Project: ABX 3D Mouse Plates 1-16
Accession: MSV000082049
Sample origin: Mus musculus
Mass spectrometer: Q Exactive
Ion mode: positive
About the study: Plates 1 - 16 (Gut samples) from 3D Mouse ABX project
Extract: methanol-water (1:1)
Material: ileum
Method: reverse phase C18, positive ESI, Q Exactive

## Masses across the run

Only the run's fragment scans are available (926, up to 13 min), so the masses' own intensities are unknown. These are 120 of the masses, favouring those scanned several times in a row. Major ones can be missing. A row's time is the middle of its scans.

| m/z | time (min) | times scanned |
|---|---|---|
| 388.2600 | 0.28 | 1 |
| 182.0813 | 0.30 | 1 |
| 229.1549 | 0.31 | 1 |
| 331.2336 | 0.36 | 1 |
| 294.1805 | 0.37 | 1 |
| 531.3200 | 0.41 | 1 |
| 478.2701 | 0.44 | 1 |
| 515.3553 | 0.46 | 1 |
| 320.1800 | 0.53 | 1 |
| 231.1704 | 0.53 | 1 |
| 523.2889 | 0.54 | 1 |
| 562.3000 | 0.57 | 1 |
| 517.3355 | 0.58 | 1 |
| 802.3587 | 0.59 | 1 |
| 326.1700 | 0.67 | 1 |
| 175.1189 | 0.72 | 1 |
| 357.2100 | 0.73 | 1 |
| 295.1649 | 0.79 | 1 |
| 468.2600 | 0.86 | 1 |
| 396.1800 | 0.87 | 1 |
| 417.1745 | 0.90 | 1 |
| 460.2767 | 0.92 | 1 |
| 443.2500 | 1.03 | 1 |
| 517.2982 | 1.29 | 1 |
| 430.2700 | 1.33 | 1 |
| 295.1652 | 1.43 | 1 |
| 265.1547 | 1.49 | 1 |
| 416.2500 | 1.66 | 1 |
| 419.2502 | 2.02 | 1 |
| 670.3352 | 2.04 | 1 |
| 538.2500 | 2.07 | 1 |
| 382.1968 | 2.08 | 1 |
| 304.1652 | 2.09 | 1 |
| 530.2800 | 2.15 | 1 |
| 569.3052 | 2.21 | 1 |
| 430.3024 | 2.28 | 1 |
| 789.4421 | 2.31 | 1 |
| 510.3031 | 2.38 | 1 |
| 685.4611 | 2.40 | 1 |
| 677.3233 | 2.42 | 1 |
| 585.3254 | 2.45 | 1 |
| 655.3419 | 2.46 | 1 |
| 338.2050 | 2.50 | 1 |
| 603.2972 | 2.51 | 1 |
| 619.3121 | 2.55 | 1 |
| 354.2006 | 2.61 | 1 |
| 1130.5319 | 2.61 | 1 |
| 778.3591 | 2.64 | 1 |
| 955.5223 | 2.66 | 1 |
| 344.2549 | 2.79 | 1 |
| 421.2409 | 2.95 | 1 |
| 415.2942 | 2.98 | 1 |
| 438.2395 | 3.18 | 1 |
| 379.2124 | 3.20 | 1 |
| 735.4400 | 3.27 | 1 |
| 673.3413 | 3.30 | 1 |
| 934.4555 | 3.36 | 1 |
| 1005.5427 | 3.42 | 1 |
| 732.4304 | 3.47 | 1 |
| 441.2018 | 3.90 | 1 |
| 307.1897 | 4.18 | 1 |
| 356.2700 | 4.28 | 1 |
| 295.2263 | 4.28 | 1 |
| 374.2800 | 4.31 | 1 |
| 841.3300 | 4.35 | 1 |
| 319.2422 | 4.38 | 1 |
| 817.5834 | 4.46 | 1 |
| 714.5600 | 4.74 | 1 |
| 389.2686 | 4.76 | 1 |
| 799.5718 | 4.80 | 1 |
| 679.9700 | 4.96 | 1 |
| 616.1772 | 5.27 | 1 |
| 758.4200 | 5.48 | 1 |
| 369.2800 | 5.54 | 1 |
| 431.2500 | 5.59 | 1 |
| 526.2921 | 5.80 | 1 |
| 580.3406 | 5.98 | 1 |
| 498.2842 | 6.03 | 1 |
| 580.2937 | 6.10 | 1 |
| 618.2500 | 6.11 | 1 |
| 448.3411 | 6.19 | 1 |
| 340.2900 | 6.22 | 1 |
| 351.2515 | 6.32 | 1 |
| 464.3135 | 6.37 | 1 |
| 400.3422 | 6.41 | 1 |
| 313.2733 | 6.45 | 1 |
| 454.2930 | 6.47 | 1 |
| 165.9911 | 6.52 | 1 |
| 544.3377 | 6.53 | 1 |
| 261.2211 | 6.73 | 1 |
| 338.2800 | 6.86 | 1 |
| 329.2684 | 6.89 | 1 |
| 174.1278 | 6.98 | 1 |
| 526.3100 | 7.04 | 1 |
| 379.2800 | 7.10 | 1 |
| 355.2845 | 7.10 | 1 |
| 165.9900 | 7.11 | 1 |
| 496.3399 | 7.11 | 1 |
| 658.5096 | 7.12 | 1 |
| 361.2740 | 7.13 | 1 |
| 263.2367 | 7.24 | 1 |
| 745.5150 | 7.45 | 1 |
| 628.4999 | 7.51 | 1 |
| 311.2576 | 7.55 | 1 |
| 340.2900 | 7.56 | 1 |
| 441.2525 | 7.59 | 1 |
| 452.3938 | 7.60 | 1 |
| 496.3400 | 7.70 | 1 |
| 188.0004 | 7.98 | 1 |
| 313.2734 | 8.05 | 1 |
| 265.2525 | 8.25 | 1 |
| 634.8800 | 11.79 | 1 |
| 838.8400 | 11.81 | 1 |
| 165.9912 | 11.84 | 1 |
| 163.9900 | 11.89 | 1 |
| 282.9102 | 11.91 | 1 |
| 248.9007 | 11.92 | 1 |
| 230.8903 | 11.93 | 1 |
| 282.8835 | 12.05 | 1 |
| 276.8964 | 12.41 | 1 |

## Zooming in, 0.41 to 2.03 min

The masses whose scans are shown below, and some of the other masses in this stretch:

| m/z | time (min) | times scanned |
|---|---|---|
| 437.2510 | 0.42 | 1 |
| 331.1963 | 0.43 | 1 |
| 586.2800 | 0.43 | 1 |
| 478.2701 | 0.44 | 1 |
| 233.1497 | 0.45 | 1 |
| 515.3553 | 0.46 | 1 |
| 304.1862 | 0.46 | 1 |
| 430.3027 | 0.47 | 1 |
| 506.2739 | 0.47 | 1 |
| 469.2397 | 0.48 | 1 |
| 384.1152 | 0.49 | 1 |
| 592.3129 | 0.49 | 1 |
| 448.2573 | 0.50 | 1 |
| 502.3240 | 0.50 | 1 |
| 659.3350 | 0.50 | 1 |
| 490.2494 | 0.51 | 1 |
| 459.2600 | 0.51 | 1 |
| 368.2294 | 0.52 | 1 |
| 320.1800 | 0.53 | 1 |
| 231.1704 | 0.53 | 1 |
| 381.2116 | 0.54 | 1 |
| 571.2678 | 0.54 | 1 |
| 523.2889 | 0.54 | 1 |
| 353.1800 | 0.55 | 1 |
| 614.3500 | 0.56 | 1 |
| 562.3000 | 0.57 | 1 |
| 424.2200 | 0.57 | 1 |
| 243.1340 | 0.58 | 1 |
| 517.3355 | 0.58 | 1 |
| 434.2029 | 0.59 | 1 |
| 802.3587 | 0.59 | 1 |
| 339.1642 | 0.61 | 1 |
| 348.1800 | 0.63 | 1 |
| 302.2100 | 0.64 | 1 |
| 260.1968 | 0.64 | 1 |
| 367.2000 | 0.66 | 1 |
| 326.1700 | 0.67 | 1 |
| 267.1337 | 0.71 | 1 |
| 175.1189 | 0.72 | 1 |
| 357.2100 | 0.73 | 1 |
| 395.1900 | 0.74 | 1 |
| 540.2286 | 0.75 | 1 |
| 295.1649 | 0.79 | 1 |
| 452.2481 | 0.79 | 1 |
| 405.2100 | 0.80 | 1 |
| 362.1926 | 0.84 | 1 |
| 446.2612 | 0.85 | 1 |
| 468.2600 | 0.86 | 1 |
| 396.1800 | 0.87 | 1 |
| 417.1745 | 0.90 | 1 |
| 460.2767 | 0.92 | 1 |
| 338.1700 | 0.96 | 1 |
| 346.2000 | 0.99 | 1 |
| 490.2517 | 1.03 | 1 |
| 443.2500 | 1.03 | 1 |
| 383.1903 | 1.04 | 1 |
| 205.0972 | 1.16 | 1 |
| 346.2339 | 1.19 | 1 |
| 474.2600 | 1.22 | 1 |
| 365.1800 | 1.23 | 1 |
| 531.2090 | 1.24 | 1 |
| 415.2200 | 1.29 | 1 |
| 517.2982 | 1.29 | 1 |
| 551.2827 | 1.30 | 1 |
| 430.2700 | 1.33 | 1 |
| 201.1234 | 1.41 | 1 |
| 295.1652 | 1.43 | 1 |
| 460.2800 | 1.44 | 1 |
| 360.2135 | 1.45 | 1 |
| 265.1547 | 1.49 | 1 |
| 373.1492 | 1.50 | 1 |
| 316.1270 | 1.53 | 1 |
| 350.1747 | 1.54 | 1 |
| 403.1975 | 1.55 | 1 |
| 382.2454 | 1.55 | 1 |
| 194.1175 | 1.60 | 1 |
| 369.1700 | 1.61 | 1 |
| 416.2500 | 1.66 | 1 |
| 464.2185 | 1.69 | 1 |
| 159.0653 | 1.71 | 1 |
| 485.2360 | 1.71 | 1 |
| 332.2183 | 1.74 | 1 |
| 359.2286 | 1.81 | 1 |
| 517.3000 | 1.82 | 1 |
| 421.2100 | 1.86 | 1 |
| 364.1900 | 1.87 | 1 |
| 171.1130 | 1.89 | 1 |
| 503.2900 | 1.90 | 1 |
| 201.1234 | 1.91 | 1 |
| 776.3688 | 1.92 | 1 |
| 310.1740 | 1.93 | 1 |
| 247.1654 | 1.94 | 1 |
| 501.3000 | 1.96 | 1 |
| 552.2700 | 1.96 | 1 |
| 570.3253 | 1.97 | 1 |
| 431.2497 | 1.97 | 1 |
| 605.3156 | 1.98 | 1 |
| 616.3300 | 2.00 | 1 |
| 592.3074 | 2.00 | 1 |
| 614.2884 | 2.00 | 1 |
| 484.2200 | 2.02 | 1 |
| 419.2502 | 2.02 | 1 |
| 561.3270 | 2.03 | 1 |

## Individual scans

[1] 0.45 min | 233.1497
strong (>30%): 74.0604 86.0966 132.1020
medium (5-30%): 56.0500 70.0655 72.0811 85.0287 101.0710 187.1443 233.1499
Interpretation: Likely formula C10H20N2O4 ([M+H]+, ion C10H21N2O4+). (p = 0.96).
Peak assignments: 233.1499 = C10H21N2O4+ precursor; 187.1443 = C9H19N2O2+; 132.1020 = C6H14NO2+; 101.0710 = C4H9N2O+; 86.0966 = C5H12N+; 85.0287 = C4H5O2+; 74.0604 = C3H8NO+; 72.0811 = C4H10N+; 70.0655 = C4H8N+; 56.0500 = C3H6N+

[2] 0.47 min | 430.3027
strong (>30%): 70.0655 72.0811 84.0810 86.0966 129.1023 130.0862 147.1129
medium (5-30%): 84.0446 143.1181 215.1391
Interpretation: Tentatively CCC(C)C(N)C(=O)NC(C(=O)NC(C)C(=O)NC(CCCCN)C(=O)O)C(C)C or a related isomer (C20H39N5O5, [M+H]+). (p = 0.52). Likely class: Polypeptides.
Peak assignments: 215.1391 = C10H19N2O3+; 147.1129 = C6H15N2O2+; 143.1181 = C7H15N2O+; 130.0862 = C6H12NO2+; 86.0966 = C5H12N+; 84.0810 = C5H10N+; 84.0446 = C4H6NO+; 72.0811 = C4H10N+; 70.0655 = C4H8N+

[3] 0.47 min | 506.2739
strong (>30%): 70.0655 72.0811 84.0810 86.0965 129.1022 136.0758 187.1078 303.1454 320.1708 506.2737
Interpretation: Best ion formula, uncertain: C23H36N7O6+. Another ion of the same compound would help confirm this. (p = 0.57).
Peak assignments: 506.2737 = C23H36N7O6+ precursor; 320.1708 = C15H22N5O3+; 303.1454 = C15H19N4O3+; 187.1078 = C8H15N2O3+; 136.0758 = C8H10NO+; 86.0965 = C5H12N+; 84.0810 = C5H10N+; 72.0811 = C4H10N+; 70.0655 = C4H8N+

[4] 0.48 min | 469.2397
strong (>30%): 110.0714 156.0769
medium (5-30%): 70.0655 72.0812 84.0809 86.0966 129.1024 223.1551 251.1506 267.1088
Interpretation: Likely formula C20H32N6O7 ([M+H]+, ion C20H33N6O7+). A better scan would help confirm this. (p = 0.88).
Structure candidates for C20H32N6O7 [M+H]+, most likely first: 0.09 CC(C)CC(NC(=O)C(C)NC(=O)C(CCC(=O)O)NC(=O)C(N)Cc1cnc[nH]1)C(=O)O (in silico); 0.06 CCC(C)C(NC(=O)C(C)NC(=O)C(CCC(=O)O)NC(=O)C(N)Cc1cnc[nH]1)C(=O)O (in silico); 0.85 not listed
Peak assignments: 267.1088 = C11H15N4O4+; 251.1506 = C12H19N4O2+; 156.0769 = C6H10N3O2+; 110.0714 = C5H8N3+; 86.0966 = C5H12N+; 84.0809 = C5H10N+; 72.0812 = C4H10N+; 70.0655 = C4H8N+

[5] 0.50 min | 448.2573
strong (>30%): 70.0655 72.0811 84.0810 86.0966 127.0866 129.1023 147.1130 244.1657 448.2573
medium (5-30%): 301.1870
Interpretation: Small ions: 147.1130 C6H15N2O2+, 127.0866 C6H11N2O+, 86.0966 C5H12N+, 84.0810 C5H10N+, 72.0811 C4H10N+, 70.0655 C4H8N+.

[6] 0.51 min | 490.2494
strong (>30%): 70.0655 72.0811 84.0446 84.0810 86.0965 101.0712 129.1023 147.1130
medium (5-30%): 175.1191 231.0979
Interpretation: Small ions: 147.1130 C6H15N2O2+, 101.0712 C4H9N2O+, 86.0965 C5H12N+, 84.0810 C5H10N+, 84.0446 C4H6NO+, 72.0811 C4H10N+, 70.0655 C4H8N+.

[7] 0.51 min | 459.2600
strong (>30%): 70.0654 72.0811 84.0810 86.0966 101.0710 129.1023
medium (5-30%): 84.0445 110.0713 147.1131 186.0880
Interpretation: Best ion formula, uncertain: C24H35N4O5+. This spectrum alone may not be enough to confirm it. (p = 0.64).
Structure candidates for C24H34N4O5 [M+H]+, most likely first: 0.12 CC(C)C(N)C(=O)N1CCCC1C(=O)N1CCCC1C(=O)NC(Cc1ccccc1)C(=O)O (in silico); 0.88 not listed
Peak assignments: 186.0880 = C7H12N3O3+; 147.1131 = C6H15N2O2+; 110.0713 = C5H8N3+; 101.0710 = C4H9N2O+; 86.0966 = C5H12N+; 84.0810 = C5H10N+; 84.0445 = C4H6NO+; 72.0811 = C4H10N+; 70.0654 = C4H8N+

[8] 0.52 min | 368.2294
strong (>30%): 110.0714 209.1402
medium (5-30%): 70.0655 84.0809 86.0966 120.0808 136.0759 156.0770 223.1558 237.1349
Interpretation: Tentatively CC(C)CC(N)C(=O)NC(Cc1cnc[nH]1)C(=O)NC(C(=O)O)C(C)C or a related isomer (C17H29N5O4, [M+H]+). (p = 0.51).
Peak assignments: 237.1349 = C11H17N4O2+; 223.1558 = C11H19N4O+; 209.1402 = C10H17N4O+; 156.0770 = C6H10N3O2+; 136.0759 = C8H10NO+; 120.0808 = C8H10N+; 110.0714 = C5H8N3+; 86.0966 = C5H12N+; 84.0809 = C5H10N+; 70.0655 = C4H8N+

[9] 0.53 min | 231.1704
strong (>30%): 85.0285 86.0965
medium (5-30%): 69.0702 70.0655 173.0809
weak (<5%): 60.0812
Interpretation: Likely formula C11H22N2O3 ([M+H]+, ion C11H23N2O3+). (p = 0.95). Likely class: Carboxylic acids and derivatives.
Structure candidates for C11H22N2O3 [M+H]+, most likely first: 0.11 H-Ile-Val-OH, CCC(C)C(N)C(=O)NC(C(=O)O)C(C)C; 0.05 Leucylvaline, CC(C)CC(N)C(=O)NC(C(=O)O)C(C)C; 0.84 not listed
Peak assignments: 86.0965 = C5H12N+; 85.0285 = C4H5O2+; 70.0655 = C4H8N+; 69.0702 = C5H9+; 60.0812 = C3H10N+

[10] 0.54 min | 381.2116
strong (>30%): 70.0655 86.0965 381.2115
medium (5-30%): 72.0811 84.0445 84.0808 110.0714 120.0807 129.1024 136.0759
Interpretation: Best ion formula, uncertain: C16H30N4NaO5+. Another ion of the same compound would help confirm this. (p = 0.58).
Peak assignments: 381.2115 = C16H30N4NaO5+ precursor; 136.0759 = C8H10NO+; 120.0807 = C8H10N+; 110.0714 = C5H8N3+; 86.0965 = C5H12N+; 84.0808 = C5H10N+; 84.0445 = C4H6NO+; 72.0811 = C4H10N+; 70.0655 = C4H8N+

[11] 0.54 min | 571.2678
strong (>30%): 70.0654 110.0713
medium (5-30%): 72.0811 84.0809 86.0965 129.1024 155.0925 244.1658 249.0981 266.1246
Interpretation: Likely CSCCC(NC(=O)C(NC(=O)CNC(=O)C(CCC(N)=O)NC(=O)C(N)Cc1cnc[nH]1)C(C)C)C(=O)O or a close isomer (C23H38N8O7S, [M+H]+). (p = 0.71).
Peak assignments: 244.1658 = C11H22N3O3+; 155.0925 = C6H11N4O+; 110.0713 = C5H8N3+; 86.0965 = C5H12N+; 84.0809 = C5H10N+; 72.0811 = C4H10N+; 70.0654 = C4H8N+

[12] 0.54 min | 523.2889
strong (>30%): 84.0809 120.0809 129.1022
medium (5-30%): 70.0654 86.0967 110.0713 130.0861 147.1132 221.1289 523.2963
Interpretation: Best ion formula, uncertain: C24H39N6O7+. (p = 0.70).
Peak assignments: 221.1289 = C12H17N2O2+; 147.1132 = C6H15N2O2+; 130.0861 = C6H12NO2+; 120.0809 = C8H10N+; 110.0713 = C5H8N3+; 86.0967 = C5H12N+; 84.0809 = C5H10N+; 70.0654 = C4H8N+

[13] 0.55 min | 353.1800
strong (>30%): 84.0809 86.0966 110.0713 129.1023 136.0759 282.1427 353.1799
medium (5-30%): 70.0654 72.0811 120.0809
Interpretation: Likely formula C14H26N4O5 ([M+Na]+, ion C14H26N4NaO5+). Another ion of the same compound would help confirm this. (p = 0.88).
Peak assignments: 353.1799 = C14H26N4NaO5+ precursor; 282.1427 = C11H21N3NaO4+; 136.0759 = C8H10NO+; 120.0809 = C8H10N+; 110.0713 = C5H8N3+; 86.0966 = C5H12N+; 84.0809 = C5H10N+; 72.0811 = C4H10N+; 70.0654 = C4H8N+

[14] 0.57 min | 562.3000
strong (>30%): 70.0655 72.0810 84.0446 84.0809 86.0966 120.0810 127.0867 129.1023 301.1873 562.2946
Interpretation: Small ions: 127.0867 C6H11N2O+, 120.0810 C8H10N+, 86.0966 C5H12N+, 84.0809 C5H10N+, 84.0446 C4H6NO+, 72.0810 C4H10N+, 70.0655 C4H8N+.

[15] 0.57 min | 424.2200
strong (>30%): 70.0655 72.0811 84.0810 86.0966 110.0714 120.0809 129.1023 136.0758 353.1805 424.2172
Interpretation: Small ions: 136.0758 C8H10NO+, 120.0809 C8H10N+, 110.0714 C5H8N3+, 86.0966 C5H12N+, 84.0810 C5H10N+, 72.0811 C4H10N+, 70.0655 C4H8N+.

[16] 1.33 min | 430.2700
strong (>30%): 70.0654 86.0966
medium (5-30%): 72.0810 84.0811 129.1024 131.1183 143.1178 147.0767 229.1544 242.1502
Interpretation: Ranked ion formulas (unconfirmed): C24H36N3O4+ 0.63. If right, neutral C24H35N3O4, [M+H]+. Assuming C24H36N3O4+: peaks explained: 242.1502 C11H20N3O3+, 229.1544 C11H21N2O3+, 147.0767 C5H11N2O3+, 143.1178 C7H15N2O+, 131.1183 C6H15N2O+, 86.0966 C5H12N+, 84.0811 C5H10N+, 72.0810 C4H10N+, 70.0654 C4H8N+.

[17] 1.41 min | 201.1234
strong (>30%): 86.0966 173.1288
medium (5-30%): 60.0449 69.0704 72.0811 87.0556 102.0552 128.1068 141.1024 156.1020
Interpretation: Likely formula C9H16N2O3 ([M+H]+, ion C9H17N2O3+). (p = 0.88). Likely class: Carboxylic acids and derivatives.
Structure candidates for C9H16N2O3 [M+H]+, most likely first: 0.29 Cyclo-(Ile-Ser), CCC(C)C1NC(=O)C(CO)NC1=O; 0.19 CC(C)CC1N=C(O)C(CO)N=C1O; 0.52 not listed
Peak assignments: 173.1288 = C8H17N2O2+; 156.1020 = C8H14NO2+; 141.1024 = C7H13N2O+; 128.1068 = C7H14NO+; 102.0552 = C4H8NO2+; 87.0556 = C3H7N2O+; 86.0966 = C5H12N+; 72.0811 = C4H10N+; 69.0704 = C5H9+; 60.0449 = C2H6NO+

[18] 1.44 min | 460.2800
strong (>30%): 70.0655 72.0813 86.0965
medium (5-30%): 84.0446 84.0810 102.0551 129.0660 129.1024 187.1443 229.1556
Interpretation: Small ions: 129.0660 C5H9N2O2+, 102.0551 C4H8NO2+, 86.0965 C5H12N+, 84.0810 C5H10N+, 84.0446 C4H6NO+, 72.0813 C4H10N+, 70.0655 C4H8N+. Ranked ion formulas (unconfirmed): C25H38N3O5+ 0.41.

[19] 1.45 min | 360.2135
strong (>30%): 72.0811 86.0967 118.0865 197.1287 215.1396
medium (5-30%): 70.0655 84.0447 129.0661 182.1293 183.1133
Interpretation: Tentatively Glu-Ile-Val, CCC(C)C(NC(=O)C(N)CCC(=O)O)C(=O)NC(C(=O)O)C(C)C or a related isomer (C16H29N3O6, [M+H]+). (p = 0.51). Likely class: Polypeptides.
Structure candidates for C16H29N3O6 [M+H]+, most likely first: 0.34 Glu-Ile-Val, CCC(C)C(NC(=O)C(N)CCC(=O)O)C(=O)NC(C(=O)O)C(C)C; 0.09 Glu-Leu-Val, CC(C)CC(NC(=O)C(N)CCC(=O)O)C(=O)NC(C(=O)O)C(C)C; 0.57 not listed
Peak assignments: 215.1396 = C10H19N2O3+; 197.1287 = C10H17N2O2+; 183.1133 = C9H15N2O2+; 182.1293 = C9H16N3O+; 129.0661 = C5H9N2O2+; 118.0865 = C5H12NO2+; 86.0967 = C5H12N+; 84.0447 = C4H6NO+; 72.0811 = C4H10N+; 70.0655 = C4H8N+

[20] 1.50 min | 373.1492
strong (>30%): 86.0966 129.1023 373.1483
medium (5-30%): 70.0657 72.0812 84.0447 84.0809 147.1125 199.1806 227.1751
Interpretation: Small ions: 147.1125 C6H15N2O2+, 86.0966 C5H12N+, 84.0809 C5H10N+, 84.0447 C4H6NO+, 72.0812 C4H10N+, 70.0657 C4H8N+.

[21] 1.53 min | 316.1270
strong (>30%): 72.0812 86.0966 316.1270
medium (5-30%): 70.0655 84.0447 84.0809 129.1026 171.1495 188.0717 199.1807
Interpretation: Best ion formula, uncertain: C14H19N3NaO4+. This spectrum alone may not be enough to confirm it. (p = 0.56).
Structure candidates for C14H19N3O4 [M+Na]+, most likely first: 0.48 Phe-Gln, NC(=O)CCC(NC(=O)C(N)Cc1ccccc1)C(=O)O; 0.52 not listed
Peak assignments: 316.1270 = C14H19N3NaO4+ precursor; 188.0717 = C11H10NO2+; 86.0966 = C5H12N+; 84.0809 = C5H10N+; 84.0447 = C4H6NO+; 72.0812 = C4H10N+; 70.0655 = C4H8N+

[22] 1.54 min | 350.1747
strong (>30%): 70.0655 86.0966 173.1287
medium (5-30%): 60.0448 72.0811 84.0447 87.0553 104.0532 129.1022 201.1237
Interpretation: Likely formula C14H27N3O5S ([M+H]+, ion C14H28N3O5S+). (p = 0.99).
Peak assignments: 201.1237 = C9H17N2O3+; 173.1287 = C8H17N2O2+; 104.0532 = C4H10NS+; 87.0553 = C3H7N2O+; 86.0966 = C5H12N+; 84.0447 = C4H6NO+; 72.0811 = C4H10N+; 70.0655 = C4H8N+; 60.0448 = C2H6NO+

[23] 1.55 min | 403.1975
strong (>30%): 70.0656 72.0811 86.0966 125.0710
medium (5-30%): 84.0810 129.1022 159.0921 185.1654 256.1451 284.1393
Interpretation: Likely CC(O)C(NC(=O)C(Cc1c[nH]c2ccccc12)NC(=O)C1CCCN1)C(=O)O or a close isomer (C20H26N4O5, [M+H]+). (p = 0.73). Likely class: Carboxylic acids and derivatives.
Peak assignments: 284.1393 = C16H18N3O2+; 256.1451 = C15H18N3O+; 185.1654 = C10H21N2O+; 159.0921 = C10H11N2+; 125.0710 = C6H9N2O+; 86.0966 = C5H12N+; 84.0810 = C5H10N+; 72.0811 = C4H10N+; 70.0656 = C4H8N+

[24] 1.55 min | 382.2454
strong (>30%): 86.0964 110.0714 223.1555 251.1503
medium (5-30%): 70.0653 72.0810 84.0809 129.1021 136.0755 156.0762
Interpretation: Tentatively CCC(C)C(NC(=O)C(Cc1cnc[nH]1)NC(=O)C(N)CC(C)C)C(=O)O or a related isomer (C18H31N5O4, [M+H]+). (p = 0.52). Likely class: Polypeptides.
Peak assignments: 251.1503 = C12H19N4O2+; 223.1555 = C11H19N4O+; 156.0762 = C6H10N3O2+; 136.0755 = C8H10NO+; 110.0714 = C5H8N3+; 86.0964 = C5H12N+; 84.0809 = C5H10N+; 72.0810 = C4H10N+; 70.0653 = C4H8N+

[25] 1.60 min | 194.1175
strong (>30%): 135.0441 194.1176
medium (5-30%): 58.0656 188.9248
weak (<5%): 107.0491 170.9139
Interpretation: [M]+ of C11H16NO2; best candidate, uncertain: (4-carboxyphenyl)methyl-trimethylazanium, C[N+](C)(C)Cc1ccc(C(=O)O)cc1. (p = 0.57).
Structure candidates for C11H16NO2 [M]+, most likely first: 0.57 (4-carboxyphenyl)methyl-trimethylazanium, C[N+](C)(C)Cc1ccc(C(=O)O)cc1; 0.06 (3-carboxyphenyl)methyl-trimethylazanium, C[N+](C)(C)Cc1cccc(C(=O)O)c1; 0.37 not listed
Peak assignments: 194.1176 = C11H16NO2+ precursor; 135.0441 = C8H7O2+; 107.0491 = C7H7O+; 58.0656 = C3H8N+

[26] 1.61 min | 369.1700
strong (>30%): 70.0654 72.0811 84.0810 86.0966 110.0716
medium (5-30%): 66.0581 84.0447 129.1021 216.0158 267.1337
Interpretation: Small ions: 110.0716 C5H8N3+, 86.0966 C5H12N+, 84.0810 C5H10N+, 84.0447 C4H6NO+, 72.0811 C4H10N+, 70.0654 C4H8N+. Ranked ion formulas (unconfirmed): C15H25N6O3S+ 0.15.

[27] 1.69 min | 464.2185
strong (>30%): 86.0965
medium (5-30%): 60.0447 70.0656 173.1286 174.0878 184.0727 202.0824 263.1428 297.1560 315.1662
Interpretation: Likely formula C18H33N5O7S ([M+H]+, ion C18H34N5O7S+). A better scan would help confirm this. (p = 0.75).
Structure candidates for C18H33N5O7S [M+H]+, most likely first: 0.07 CCC(C)C(NC(=O)C(CO)NC(=O)C(N)CC(N)=O)C(=O)NC(CCSC)C(=O)O (in silico); 0.04 CSCCC(NC(=O)C(CC(C)C)NC(=O)C(CO)NC(=O)C(N)CC(N)=O)C(=O)O (in silico); 0.89 not listed
Peak assignments: 315.1662 = C13H23N4O5+; 297.1560 = C13H21N4O4+; 263.1428 = C11H23N2O3S+; 202.0824 = C7H12N3O4+; 174.0878 = C6H12N3O3+; 173.1286 = C8H17N2O2+; 86.0965 = C5H12N+; 70.0656 = C4H8N+; 60.0447 = C2H6NO+

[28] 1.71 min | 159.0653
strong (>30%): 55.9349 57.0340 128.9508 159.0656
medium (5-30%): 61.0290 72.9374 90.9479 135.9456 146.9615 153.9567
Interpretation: Best ion formula, uncertain: C7H11O4+. May be an in-source fragment.

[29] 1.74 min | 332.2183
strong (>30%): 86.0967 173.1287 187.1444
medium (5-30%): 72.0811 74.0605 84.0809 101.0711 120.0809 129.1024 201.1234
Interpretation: Likely formula C15H29N3O5 ([M+H]+, ion C15H30N3O5+). (p = 0.96).
Structure candidates for C15H29N3O5 [M+H]+, most likely first: 0.20 Thr-Val-Leu, CC(C)CC(NC(=O)C(NC(=O)C(N)C(C)O)C(C)C)C(=O)O; 0.14 Thr-Val-Ile, CCC(C)C(NC(=O)C(NC(=O)C(N)C(C)O)C(C)C)C(=O)O; 0.66 not listed
Peak assignments: 201.1234 = C9H17N2O3+; 187.1444 = C9H19N2O2+; 173.1287 = C8H17N2O2+; 120.0809 = C8H10N+; 101.0711 = C4H9N2O+; 86.0967 = C5H12N+; 84.0809 = C5H10N+; 74.0605 = C3H8NO+; 72.0811 = C4H10N+

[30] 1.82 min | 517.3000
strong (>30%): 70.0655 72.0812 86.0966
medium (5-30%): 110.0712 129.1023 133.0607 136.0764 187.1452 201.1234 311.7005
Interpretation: Best ion formula, uncertain: C22H41N6O8+. (p = 0.73).
Peak assignments: 201.1234 = C9H17N2O3+; 187.1452 = C9H19N2O2+; 136.0764 = C8H10NO+; 133.0607 = C4H9N2O3+; 110.0712 = C5H8N3+; 86.0966 = C5H12N+; 72.0812 = C4H10N+; 70.0655 = C4H8N+

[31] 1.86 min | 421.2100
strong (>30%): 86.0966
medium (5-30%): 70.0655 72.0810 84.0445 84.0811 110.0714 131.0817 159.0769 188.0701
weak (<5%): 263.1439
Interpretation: Best ion formula, uncertain: C17H33N4O6S+. (p = 0.55).
Peak assignments: 188.0701 = C11H10NO2+; 159.0769 = C6H11N2O3+; 131.0817 = C5H11N2O2+; 110.0714 = C5H8N3+; 86.0966 = C5H12N+; 84.0811 = C5H10N+; 84.0445 = C4H6NO+; 72.0810 = C4H10N+; 70.0655 = C4H8N+

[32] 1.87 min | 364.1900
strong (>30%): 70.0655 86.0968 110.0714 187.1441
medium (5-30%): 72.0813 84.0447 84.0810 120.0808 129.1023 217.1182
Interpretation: Tentatively Ile-Met-Thr, CCC(C)C(N)C(=O)NC(CCSC)C(=O)NC(C(=O)O)C(C)O or a related isomer (C15H29N3O5S, [M+H]+). (p = 0.52).
Peak assignments: 217.1182 = C9H17N2O4+; 187.1441 = C9H19N2O2+; 120.0808 = C8H10N+; 110.0714 = C5H8N3+; 86.0968 = C5H12N+; 84.0810 = C5H10N+; 84.0447 = C4H6NO+; 72.0813 = C4H10N+; 70.0655 = C4H8N+

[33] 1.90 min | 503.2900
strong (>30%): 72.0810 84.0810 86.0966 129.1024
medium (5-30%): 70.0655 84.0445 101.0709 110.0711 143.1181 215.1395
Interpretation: Small ions: 143.1181 C7H15N2O+, 110.0711 C5H8N3+, 101.0709 C4H9N2O+, 86.0966 C5H12N+, 84.0810 C5H10N+, 84.0445 C4H6NO+, 72.0810 C4H10N+, 70.0655 C4H8N+. Ranked ion formulas (unconfirmed): C31H39N2O4+ 0.39; C23H43N4O6S+ 0.23.

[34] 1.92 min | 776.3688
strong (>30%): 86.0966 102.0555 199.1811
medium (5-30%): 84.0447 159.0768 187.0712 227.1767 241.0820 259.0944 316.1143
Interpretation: Small ions: 159.0768 C6H11N2O3+, 102.0555 C4H8NO2+, 86.0966 C5H12N+, 84.0447 C4H6NO+.

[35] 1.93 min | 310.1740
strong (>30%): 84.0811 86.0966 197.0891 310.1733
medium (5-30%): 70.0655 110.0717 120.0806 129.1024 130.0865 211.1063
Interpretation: Likely formula C13H25N3O4 ([M+Na]+, ion C13H25N3NaO4+). (p = 0.89).
Structure candidates for C13H25N3O4 [M+Na]+, most likely first: 0.13 Ile-Gly-Val, CCC(C)C(N)C(=O)NCC(=O)NC(C(=O)O)C(C)C; 0.87 not listed
Peak assignments: 310.1733 = C13H25N3NaO4+ precursor; 211.1063 = C8H16N2NaO3+; 197.0891 = C7H14N2NaO3+; 130.0865 = C6H12NO2+; 120.0806 = C8H10N+; 110.0717 = C5H8N3+; 86.0966 = C5H12N+; 84.0811 = C5H10N+; 70.0655 = C4H8N+

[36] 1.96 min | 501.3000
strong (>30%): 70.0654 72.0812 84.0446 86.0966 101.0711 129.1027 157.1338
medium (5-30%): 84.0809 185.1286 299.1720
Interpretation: Small ions: 157.1338 C8H17N2O+, 101.0711 C4H9N2O+, 86.0966 C5H12N+, 84.0809 C5H10N+, 84.0446 C4H6NO+, 72.0812 C4H10N+, 70.0654 C4H8N+.

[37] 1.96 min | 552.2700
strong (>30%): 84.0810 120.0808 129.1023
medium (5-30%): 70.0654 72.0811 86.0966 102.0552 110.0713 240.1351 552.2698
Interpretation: Small ions: 120.0808 C8H10N+, 110.0713 C5H8N3+, 102.0552 C4H8NO2+, 86.0966 C5H12N+, 84.0810 C5H10N+, 72.0811 C4H10N+, 70.0654 C4H8N+. Ranked ion formulas (unconfirmed): C30H38N3O7+ 0.29.

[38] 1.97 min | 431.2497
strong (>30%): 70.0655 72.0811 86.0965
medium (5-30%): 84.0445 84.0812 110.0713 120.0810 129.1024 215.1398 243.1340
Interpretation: Tentatively CCC(C)C(N)C(=O)NC(C)C(=O)NC(C(=O)NC(CCC(=O)O)C(=O)O)C(C)C or a related isomer (C19H34N4O7, [M+H]+). (p = 0.51).
Peak assignments: 243.1340 = C11H19N2O4+; 215.1398 = C10H19N2O3+; 120.0810 = C8H10N+; 110.0713 = C5H8N3+; 86.0965 = C5H12N+; 84.0812 = C5H10N+; 84.0445 = C4H6NO+; 72.0811 = C4H10N+; 70.0655 = C4H8N+

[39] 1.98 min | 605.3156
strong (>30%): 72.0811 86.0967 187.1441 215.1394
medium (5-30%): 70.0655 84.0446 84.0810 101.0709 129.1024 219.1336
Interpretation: Best ion formula, uncertain: C25H45N6O11+. Another ion of the same compound would help confirm this. (p = 0.75).
Peak assignments: 219.1336 = C9H19N2O4+; 215.1394 = C10H19N2O3+; 187.1441 = C9H19N2O2+; 101.0709 = C4H9N2O+; 86.0967 = C5H12N+; 84.0810 = C5H10N+; 84.0446 = C4H6NO+; 72.0811 = C4H10N+; 70.0655 = C4H8N+

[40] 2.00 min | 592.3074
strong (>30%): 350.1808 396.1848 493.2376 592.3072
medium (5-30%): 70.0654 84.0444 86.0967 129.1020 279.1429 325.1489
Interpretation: Best ion formula, uncertain: C25H43N7NaO8+. (p = 0.59).
Peak assignments: 592.3072 = C25H43N7NaO8+ precursor; 493.2376 = C20H34N6NaO7+; 325.1489 = C12H22N4NaO5+; 86.0967 = C5H12N+; 84.0444 = C4H6NO+; 70.0654 = C4H8N+

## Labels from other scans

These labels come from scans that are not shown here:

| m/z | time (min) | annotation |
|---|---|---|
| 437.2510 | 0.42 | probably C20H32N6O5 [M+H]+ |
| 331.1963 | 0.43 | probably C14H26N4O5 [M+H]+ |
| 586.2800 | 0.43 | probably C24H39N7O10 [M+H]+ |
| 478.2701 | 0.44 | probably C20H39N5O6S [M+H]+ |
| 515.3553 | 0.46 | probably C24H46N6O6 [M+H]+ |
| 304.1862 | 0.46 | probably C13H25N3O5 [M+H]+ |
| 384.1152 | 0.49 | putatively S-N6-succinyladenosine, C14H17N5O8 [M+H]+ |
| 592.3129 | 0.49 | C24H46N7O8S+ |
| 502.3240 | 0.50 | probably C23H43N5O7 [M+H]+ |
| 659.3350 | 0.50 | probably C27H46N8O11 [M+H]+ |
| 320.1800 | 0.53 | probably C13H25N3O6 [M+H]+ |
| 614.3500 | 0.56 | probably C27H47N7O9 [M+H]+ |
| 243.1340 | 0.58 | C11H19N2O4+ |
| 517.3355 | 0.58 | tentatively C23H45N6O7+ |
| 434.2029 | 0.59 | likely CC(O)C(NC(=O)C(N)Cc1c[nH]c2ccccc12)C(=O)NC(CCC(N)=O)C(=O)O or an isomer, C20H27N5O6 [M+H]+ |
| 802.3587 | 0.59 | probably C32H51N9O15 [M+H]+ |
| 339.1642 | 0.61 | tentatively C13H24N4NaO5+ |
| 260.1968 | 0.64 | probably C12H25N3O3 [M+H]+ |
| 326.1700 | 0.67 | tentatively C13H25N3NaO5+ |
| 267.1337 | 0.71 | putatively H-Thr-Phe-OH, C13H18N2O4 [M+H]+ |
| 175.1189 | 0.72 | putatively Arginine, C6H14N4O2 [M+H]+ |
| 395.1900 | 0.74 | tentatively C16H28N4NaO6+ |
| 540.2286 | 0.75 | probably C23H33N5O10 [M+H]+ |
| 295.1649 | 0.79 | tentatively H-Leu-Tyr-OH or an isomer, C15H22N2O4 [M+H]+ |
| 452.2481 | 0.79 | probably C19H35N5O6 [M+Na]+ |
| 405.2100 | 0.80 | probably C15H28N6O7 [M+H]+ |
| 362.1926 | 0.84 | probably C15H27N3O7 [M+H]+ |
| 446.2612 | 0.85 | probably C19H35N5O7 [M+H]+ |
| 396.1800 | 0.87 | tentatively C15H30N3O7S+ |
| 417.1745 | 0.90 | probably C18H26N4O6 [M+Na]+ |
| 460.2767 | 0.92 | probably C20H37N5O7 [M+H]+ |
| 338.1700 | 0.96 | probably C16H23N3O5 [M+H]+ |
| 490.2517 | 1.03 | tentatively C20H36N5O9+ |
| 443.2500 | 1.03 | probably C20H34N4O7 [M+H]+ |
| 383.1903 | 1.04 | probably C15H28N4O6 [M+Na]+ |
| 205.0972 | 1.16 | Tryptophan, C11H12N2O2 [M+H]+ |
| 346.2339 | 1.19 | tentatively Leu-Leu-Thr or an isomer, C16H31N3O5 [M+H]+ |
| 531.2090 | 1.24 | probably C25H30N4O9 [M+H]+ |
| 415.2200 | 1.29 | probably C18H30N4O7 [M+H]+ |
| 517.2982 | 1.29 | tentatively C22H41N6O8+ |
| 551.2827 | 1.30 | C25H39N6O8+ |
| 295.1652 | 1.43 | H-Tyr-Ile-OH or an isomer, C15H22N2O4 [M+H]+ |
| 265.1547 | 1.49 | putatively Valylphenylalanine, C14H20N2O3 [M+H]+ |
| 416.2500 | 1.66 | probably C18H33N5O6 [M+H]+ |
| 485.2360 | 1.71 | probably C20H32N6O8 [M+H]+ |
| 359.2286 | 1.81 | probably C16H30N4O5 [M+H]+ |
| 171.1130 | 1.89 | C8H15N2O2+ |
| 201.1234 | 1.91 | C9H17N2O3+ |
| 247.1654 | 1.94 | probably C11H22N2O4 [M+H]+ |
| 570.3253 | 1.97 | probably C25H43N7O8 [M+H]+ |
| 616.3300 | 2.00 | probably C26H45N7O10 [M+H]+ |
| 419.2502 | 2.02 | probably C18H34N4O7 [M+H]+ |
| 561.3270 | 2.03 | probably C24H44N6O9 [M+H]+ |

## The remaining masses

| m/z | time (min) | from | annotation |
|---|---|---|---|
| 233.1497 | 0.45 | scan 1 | probably C10H20N2O4 [M+H]+ |
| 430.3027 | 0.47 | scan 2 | tentatively CCC(C)C(N)C(=O)NC(C(=O)NC(C)C(=O)NC(CCCCN)C(=O)O)C(C)C or an isomer, C20H39N5O5 [M+H]+ |
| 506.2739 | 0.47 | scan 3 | tentatively C23H36N7O6+ |
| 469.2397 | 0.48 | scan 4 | probably C20H32N6O7 [M+H]+ |
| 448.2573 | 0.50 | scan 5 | unlabelled |
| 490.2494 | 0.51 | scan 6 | unlabelled |
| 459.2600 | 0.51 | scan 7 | tentatively C24H35N4O5+ |
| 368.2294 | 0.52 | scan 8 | tentatively CC(C)CC(N)C(=O)NC(Cc1cnc[nH]1)C(=O)NC(C(=O)O)C(C)C or an isomer, C17H29N5O4 [M+H]+ |
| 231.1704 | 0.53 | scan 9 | probably C11H22N2O3 [M+H]+ |
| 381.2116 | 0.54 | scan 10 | tentatively C16H30N4NaO5+ |
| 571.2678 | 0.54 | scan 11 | likely CSCCC(NC(=O)C(NC(=O)CNC(=O)C(CCC(N)=O)NC(=O)C(N)Cc1cnc[nH]1)C(C)C)C(=O)O or an isomer, C23H38N8O7S [M+H]+ |
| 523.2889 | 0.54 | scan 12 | tentatively C24H39N6O7+ |
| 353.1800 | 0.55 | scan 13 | probably C14H26N4O5 [M+Na]+ |
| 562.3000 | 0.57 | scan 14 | unlabelled |
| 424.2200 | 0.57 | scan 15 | unlabelled |
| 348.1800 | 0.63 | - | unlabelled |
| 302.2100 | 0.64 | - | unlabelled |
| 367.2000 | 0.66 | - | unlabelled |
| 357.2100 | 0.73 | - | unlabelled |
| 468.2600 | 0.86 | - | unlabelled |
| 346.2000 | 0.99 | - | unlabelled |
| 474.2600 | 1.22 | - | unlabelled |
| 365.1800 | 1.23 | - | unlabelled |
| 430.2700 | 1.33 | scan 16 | unlabelled |
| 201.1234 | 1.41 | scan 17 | probably C9H16N2O3 [M+H]+ |
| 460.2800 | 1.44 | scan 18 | unlabelled |
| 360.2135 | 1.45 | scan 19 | tentatively Glu-Ile-Val or an isomer, C16H29N3O6 [M+H]+ |
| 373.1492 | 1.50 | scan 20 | unlabelled |
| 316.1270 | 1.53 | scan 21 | tentatively C14H19N3NaO4+ |
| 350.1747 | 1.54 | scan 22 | probably C14H27N3O5S [M+H]+ |
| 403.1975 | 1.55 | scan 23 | likely CC(O)C(NC(=O)C(Cc1c[nH]c2ccccc12)NC(=O)C1CCCN1)C(=O)O or an isomer, C20H26N4O5 [M+H]+ |
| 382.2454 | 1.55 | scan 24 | tentatively CCC(C)C(NC(=O)C(Cc1cnc[nH]1)NC(=O)C(N)CC(C)C)C(=O)O or an isomer, C18H31N5O4 [M+H]+ |
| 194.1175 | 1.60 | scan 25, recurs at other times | tentatively (4-carboxyphenyl)methyl-trimethylazanium, C11H16NO2 [M]+, usually a lab contaminant (perhaps background, or a peak's tail) |
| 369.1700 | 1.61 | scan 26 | unlabelled |
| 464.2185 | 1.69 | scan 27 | probably C18H33N5O7S [M+H]+ |
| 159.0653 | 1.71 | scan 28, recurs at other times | tentatively C7H11O4+ (perhaps background, or a peak's tail) |
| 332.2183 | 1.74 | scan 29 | probably C15H29N3O5 [M+H]+ |
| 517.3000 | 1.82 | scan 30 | tentatively C22H41N6O8+ |
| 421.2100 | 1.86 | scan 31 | tentatively C17H33N4O6S+ |
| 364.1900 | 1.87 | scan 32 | tentatively Ile-Met-Thr or an isomer, C15H29N3O5S [M+H]+ |
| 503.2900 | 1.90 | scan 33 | unlabelled |
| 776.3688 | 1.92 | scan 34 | unlabelled |
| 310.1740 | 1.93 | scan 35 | probably C13H25N3O4 [M+Na]+ |
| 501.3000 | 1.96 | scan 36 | unlabelled |
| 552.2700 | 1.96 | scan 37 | unlabelled |
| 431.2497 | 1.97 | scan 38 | tentatively CCC(C)C(N)C(=O)NC(C)C(=O)NC(C(=O)NC(CCC(=O)O)C(=O)O)C(C)C or an isomer, C19H34N4O7 [M+H]+ |
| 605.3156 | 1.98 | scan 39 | tentatively C25H45N6O11+ |
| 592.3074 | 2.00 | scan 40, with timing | probably [M+Na]+ of the molecule that gives 570.3253 (C25H43N7O8) |
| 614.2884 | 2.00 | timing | probably [M+2Na-H]+ of the molecule that gives 570.3253 (C25H43N7O8) |
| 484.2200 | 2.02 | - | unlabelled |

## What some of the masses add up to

- At 1.97 min, 3 masses probably come from one molecule, C25H43N7O8: 570.3253 [M+H]+, 592.3074 [M+Na]+ and 614.2884 [M+2Na-H]+.